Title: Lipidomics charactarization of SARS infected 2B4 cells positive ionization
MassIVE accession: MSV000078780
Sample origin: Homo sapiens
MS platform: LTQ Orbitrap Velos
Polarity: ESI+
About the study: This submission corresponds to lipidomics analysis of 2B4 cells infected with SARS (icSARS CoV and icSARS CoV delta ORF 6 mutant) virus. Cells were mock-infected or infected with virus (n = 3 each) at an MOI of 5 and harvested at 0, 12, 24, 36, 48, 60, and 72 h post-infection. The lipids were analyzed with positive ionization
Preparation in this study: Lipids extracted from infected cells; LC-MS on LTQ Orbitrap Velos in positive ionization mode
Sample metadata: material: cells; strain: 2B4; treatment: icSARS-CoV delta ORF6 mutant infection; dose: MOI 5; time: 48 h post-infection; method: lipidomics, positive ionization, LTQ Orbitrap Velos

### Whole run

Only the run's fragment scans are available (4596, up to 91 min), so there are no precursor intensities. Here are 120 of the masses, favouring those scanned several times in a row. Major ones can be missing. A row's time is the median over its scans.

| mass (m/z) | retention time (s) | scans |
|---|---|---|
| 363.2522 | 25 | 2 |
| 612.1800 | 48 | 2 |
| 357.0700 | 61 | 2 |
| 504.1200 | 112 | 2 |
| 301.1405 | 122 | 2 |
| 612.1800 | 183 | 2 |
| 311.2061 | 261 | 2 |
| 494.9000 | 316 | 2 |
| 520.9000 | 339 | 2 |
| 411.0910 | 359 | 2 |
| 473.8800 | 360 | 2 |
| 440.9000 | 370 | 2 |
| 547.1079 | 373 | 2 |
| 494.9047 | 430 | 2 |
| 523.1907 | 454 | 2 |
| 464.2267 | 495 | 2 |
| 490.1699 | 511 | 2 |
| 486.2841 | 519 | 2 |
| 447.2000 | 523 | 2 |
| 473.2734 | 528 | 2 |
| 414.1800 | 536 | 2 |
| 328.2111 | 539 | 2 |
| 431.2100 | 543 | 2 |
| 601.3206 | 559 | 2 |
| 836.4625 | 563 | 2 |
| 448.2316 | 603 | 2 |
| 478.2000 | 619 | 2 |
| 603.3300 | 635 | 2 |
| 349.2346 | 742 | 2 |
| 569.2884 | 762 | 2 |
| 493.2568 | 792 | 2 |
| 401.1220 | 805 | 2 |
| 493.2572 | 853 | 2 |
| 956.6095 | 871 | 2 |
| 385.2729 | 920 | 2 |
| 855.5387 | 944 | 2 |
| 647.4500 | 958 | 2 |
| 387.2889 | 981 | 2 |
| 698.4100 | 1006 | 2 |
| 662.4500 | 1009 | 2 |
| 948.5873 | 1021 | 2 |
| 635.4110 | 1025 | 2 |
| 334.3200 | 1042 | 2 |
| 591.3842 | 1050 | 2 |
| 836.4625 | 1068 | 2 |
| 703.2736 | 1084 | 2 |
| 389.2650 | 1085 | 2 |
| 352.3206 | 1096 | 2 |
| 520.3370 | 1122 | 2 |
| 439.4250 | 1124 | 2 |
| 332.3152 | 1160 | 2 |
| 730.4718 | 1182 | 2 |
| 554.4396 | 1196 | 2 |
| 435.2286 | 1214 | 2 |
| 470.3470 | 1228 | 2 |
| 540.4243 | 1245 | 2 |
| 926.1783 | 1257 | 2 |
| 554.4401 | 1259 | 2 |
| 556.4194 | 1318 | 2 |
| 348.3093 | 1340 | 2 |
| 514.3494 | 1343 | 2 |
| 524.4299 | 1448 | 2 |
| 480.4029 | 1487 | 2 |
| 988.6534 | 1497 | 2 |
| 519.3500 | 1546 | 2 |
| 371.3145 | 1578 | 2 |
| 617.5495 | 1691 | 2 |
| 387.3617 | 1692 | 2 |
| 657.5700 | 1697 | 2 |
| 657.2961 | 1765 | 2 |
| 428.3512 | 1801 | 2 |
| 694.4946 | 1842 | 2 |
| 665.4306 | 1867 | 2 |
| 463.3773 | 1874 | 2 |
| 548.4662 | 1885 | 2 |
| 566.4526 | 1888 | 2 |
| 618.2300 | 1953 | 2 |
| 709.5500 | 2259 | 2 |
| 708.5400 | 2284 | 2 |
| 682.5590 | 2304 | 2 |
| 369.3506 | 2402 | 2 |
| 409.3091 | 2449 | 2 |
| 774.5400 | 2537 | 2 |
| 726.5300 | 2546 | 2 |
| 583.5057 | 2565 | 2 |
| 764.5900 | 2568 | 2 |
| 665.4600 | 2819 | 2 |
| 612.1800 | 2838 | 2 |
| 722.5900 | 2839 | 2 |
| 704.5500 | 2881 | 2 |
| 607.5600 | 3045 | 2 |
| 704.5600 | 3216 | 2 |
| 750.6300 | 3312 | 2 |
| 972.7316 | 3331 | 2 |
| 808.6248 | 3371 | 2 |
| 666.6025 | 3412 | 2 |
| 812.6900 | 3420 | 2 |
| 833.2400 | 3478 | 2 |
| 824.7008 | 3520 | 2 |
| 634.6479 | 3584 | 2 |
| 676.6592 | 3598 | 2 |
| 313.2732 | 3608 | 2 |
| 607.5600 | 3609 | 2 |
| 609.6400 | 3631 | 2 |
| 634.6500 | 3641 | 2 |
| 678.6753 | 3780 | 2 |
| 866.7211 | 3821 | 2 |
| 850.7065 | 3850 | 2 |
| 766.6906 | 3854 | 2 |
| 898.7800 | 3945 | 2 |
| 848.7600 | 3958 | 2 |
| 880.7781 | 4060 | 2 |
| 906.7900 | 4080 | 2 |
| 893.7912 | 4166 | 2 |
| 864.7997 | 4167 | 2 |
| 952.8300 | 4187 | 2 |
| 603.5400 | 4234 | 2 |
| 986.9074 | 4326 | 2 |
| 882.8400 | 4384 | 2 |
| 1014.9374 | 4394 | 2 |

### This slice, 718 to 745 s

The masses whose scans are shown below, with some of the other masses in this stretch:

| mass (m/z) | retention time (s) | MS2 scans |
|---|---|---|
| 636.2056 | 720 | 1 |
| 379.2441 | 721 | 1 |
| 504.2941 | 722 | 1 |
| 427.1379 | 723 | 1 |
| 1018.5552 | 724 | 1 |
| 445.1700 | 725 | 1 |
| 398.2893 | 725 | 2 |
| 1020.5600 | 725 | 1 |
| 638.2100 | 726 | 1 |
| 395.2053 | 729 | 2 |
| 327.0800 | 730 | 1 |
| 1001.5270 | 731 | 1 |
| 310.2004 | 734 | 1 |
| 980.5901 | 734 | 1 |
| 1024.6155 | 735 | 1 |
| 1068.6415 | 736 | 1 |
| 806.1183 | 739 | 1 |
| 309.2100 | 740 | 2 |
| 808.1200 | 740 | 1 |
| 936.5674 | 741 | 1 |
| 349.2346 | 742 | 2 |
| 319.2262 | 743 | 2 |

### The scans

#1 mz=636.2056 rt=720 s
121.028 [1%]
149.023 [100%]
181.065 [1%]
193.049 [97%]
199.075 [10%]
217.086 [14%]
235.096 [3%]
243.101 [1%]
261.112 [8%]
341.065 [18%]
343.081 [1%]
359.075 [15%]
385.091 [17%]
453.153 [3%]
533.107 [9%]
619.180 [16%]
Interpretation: C33H34NO12+; most likely C33H30O12 as [M+NH4]+. No structure assigned. Estimated probability 0.87.
Peak assignments: 149.023: C8H5O3+; 193.049: C10H9O4+; 199.075: C13H11O2+; 217.086: C13H13O3+; 261.112: C15H17O4+; 341.065: C18H13O7+; 359.075: C18H15O8+; 385.091: C20H17O8+; 533.107: C28H21O11+ (C5H13NO lost); 619.180: C33H31O12+ (NH3 lost)

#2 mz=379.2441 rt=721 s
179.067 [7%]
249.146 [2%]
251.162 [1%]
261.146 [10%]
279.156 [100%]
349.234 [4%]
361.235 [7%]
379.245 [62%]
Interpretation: Best ion formula, uncertain: C20H36NaO5+. Estimated probability 0.60.
Peak assignments: 179.067: C8H12NaO3+; 261.146: C14H22NaO3+ (C6H14O2 lost); 279.156: C14H24NaO4+ (C6H12O lost); 349.234: C19H34NaO4+ (CH2O lost); 361.235: C20H34NaO4+ (H2O lost); 379.245: C20H36NaO5+ (precursor)

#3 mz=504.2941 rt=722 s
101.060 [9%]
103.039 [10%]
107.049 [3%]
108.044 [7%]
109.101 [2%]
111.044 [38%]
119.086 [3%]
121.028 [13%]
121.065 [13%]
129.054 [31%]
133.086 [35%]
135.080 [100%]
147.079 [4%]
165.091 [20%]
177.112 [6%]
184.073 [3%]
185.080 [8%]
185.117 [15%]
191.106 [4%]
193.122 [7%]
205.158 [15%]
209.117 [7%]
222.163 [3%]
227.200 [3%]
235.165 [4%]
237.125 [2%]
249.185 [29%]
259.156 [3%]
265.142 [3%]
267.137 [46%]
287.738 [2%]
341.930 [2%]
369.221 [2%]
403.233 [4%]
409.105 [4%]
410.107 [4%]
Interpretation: Candidate ion formulas, none certain: C28H42NO7+, score 0.81. Assuming C28H42NO7+: fragment formulas: 267.137 C18H19O2+, 249.185 C16H25O2+, 209.117 C12H17O3+, 205.158 C14H21O+, 193.122 C12H17O2+, 191.106 C12H15O2+, 185.117 C10H17O3+, 185.080 C9H13O4+, 165.091 C10H13O2+, 135.080 C9H11O+, 129.054 C6H9O3+, 121.065 C8H9O+, 121.028 C7H5O2+, 111.044 C6H7O2+, 103.039 C4H7O3+, 101.060 C5H9O2+. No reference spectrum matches.

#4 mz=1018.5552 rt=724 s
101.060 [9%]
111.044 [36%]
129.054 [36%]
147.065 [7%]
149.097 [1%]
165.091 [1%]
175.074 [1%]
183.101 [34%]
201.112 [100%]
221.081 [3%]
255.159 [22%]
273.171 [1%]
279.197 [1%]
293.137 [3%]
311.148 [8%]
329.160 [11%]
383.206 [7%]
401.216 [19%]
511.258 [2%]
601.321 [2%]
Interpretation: C50H84NO20+; most likely C50H80O20 as [M+NH4]+. No structure assigned. Estimated probability 0.86.
Chance of each structure for C50H80O20 [M+NH4]+: O=C1CCCCC(=O)OCCCCOC(=O)CCCCC(=O)OCCCCOC(=O)CCCCC(=O)OCCCCOC(=O)CCCCC(=O)OCCCCOC(=O)CCCCC(=O)OCCCCO1 (0.13); none of these (0.87)
Peak assignments: 101.060: C5H9O2+; 111.044: C6H7O2+; 129.054: C6H9O3+; 147.065: C6H11O4+; 183.101: C10H15O3+; 201.112: C10H17O4+; 255.159: C14H23O4+; 311.148: C16H23O6+; 329.160: C16H25O7+; 383.206: C20H31O7+; 401.216: C20H33O8+

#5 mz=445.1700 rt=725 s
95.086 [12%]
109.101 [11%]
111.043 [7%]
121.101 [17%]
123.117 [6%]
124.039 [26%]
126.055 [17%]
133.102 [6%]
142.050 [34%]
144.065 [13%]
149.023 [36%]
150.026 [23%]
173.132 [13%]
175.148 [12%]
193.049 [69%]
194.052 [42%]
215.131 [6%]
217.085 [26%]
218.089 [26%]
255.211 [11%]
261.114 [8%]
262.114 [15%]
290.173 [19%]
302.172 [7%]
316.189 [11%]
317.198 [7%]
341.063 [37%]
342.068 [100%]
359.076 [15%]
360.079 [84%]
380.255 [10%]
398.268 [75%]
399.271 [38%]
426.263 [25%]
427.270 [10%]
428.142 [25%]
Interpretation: Low-mass fragments fit 173.132 C13H17+, 144.065 C6H10NO3+, 142.050 C6H8NO3+, 133.102 C10H13+, 124.039 C6H6NO2+, 123.117 C9H15+, 121.101 C9H13+, 109.101 C8H13+, 95.086 C7H11+. Formula: undetermined. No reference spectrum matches.

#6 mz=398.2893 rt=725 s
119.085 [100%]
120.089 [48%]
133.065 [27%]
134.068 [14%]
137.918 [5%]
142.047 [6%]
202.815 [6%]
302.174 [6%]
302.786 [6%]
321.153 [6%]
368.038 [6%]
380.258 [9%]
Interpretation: Best ion formula, uncertain: C22H40NO5+. A better scan would help confirm this. Estimated probability 0.78.
Peak assignments: 119.085: C9H11+; 133.065: C9H9O+

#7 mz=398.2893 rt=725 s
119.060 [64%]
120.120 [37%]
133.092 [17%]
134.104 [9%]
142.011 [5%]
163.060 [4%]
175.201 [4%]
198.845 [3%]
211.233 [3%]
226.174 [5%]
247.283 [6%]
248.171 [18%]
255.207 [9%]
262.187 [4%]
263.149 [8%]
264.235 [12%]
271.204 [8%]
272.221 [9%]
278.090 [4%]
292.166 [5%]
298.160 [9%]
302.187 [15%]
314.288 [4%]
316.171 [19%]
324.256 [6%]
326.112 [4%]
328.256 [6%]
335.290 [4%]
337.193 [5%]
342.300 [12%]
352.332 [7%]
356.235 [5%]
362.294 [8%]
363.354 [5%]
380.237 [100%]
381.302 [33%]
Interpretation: Best ion formula, uncertain: C22H40NO5+. A better scan would help confirm this. Much of the strong signal is not assigned to this ion.

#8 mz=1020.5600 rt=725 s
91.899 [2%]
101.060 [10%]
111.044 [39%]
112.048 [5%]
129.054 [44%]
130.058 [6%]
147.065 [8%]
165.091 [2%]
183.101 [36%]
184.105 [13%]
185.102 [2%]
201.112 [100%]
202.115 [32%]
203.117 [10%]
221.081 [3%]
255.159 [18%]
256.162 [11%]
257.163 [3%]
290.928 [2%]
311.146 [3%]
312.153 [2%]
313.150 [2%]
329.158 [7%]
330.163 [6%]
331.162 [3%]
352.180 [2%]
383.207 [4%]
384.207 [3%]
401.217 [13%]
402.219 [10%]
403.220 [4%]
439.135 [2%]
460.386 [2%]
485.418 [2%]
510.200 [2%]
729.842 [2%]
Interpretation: Best ion formula, uncertain: C50H84NO20+. What was isolated is the M+2 isotope of that ion. Estimated probability 0.77.

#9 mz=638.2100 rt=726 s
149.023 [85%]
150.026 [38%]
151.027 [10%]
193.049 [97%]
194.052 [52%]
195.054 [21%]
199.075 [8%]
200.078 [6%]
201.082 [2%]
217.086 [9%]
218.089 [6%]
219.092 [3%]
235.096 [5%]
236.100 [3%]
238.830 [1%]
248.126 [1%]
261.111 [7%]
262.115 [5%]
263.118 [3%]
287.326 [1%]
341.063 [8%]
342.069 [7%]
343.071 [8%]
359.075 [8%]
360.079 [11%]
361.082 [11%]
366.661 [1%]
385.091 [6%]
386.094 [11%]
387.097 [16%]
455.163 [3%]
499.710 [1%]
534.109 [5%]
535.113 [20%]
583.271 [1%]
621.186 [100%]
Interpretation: Losses from the precursor: NH3 to 621.186. Candidate ion formulas, none certain: C35H32N3O9+, score 0.22. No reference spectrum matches.

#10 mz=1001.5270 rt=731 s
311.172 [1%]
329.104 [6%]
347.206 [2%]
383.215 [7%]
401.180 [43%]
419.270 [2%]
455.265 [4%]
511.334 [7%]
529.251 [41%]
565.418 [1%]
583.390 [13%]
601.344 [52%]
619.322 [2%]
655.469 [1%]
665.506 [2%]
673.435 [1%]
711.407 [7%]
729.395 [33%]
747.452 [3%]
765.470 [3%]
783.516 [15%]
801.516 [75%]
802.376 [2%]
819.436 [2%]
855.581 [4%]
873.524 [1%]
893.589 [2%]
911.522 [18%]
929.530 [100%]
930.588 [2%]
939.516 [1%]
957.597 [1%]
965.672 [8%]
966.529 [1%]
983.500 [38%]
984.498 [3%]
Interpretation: Best ion formula, uncertain: C50H81O20+. Another ion of the same compound would help confirm this.

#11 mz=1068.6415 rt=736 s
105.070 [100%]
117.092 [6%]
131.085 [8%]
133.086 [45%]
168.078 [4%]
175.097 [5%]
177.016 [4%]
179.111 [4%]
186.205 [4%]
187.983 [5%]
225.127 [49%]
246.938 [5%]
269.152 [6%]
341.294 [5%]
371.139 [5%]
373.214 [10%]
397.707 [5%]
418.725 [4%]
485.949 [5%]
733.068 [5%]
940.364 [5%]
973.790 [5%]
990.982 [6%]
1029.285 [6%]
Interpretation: Low-mass fragments fit 133.086 C6H13O3+, 131.085 C10H11+, 117.092 C6H13O2+, 105.070 C8H9+. Formula: undetermined. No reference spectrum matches.

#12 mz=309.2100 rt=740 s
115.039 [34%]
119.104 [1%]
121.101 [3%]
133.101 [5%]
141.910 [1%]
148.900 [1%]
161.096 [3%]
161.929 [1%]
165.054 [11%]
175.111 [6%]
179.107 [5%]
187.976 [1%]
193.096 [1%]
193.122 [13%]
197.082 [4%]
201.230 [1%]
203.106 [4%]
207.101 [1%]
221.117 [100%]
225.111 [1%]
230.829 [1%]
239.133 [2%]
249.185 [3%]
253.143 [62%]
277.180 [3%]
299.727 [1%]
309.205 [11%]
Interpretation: Low-mass fragments fit 133.101 C10H13+. Formula: undetermined. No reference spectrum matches.

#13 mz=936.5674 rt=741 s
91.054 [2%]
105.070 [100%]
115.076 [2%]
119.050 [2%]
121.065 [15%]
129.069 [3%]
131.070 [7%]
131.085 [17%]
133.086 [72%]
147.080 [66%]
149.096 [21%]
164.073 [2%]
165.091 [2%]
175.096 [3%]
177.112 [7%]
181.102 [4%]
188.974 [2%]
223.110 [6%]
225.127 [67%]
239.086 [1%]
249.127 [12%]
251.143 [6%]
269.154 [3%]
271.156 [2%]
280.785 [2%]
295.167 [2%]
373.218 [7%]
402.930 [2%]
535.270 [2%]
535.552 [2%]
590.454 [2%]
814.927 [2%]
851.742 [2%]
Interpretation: Low-mass fragments fit 131.085 C10H11+, 131.070 C6H11O3+, 121.065 C8H9O+, 105.070 C8H9+. Formula: undetermined. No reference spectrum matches.

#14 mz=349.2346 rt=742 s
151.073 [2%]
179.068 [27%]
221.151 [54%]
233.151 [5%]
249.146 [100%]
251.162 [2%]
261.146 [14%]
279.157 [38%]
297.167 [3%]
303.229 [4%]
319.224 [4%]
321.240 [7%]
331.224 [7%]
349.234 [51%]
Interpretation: Candidate ion formulas, none certain: C19H34NaO4+, score 0.24. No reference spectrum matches.

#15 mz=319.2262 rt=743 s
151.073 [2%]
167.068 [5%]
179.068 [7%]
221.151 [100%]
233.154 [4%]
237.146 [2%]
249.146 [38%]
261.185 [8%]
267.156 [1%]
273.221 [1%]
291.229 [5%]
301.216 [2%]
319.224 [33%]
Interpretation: The ion is C20H31O3+. A better scan would help confirm this. Much of the strong signal is not assigned to this ion.

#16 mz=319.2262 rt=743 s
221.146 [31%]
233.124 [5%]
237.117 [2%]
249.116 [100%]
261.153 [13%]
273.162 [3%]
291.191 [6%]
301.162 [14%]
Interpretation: Best ion formula, uncertain: C20H31O3+. A better scan would help confirm this. Much of the strong signal is not assigned to this ion.

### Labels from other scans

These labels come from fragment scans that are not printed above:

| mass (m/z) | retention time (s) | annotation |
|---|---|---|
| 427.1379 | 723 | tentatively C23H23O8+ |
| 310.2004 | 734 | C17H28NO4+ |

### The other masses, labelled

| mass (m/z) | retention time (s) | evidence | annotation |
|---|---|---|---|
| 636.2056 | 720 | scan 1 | probably C33H30O12 [M+NH4]+ |
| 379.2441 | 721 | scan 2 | tentatively C20H36NaO5+ |
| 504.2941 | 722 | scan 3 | unknown |
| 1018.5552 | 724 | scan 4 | probably C50H80O20 [M+NH4]+ |
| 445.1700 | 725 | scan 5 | unknown |
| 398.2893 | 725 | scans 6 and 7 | tentatively C22H40NO5+ |
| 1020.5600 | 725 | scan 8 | perhaps an isotope peak of C50H84NO20+ |
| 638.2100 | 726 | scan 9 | unknown |
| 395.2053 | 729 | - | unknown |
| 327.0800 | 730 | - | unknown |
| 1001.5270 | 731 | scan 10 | tentatively C50H81O20+ |
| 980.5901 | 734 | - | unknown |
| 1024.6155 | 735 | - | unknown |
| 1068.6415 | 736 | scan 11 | unknown |
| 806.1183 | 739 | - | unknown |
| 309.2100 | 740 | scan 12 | unknown |
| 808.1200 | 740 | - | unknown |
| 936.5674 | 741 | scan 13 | unknown |
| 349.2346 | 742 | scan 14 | unknown |
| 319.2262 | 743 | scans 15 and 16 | probably C20H31O3+ (the spectrum may be mixed) |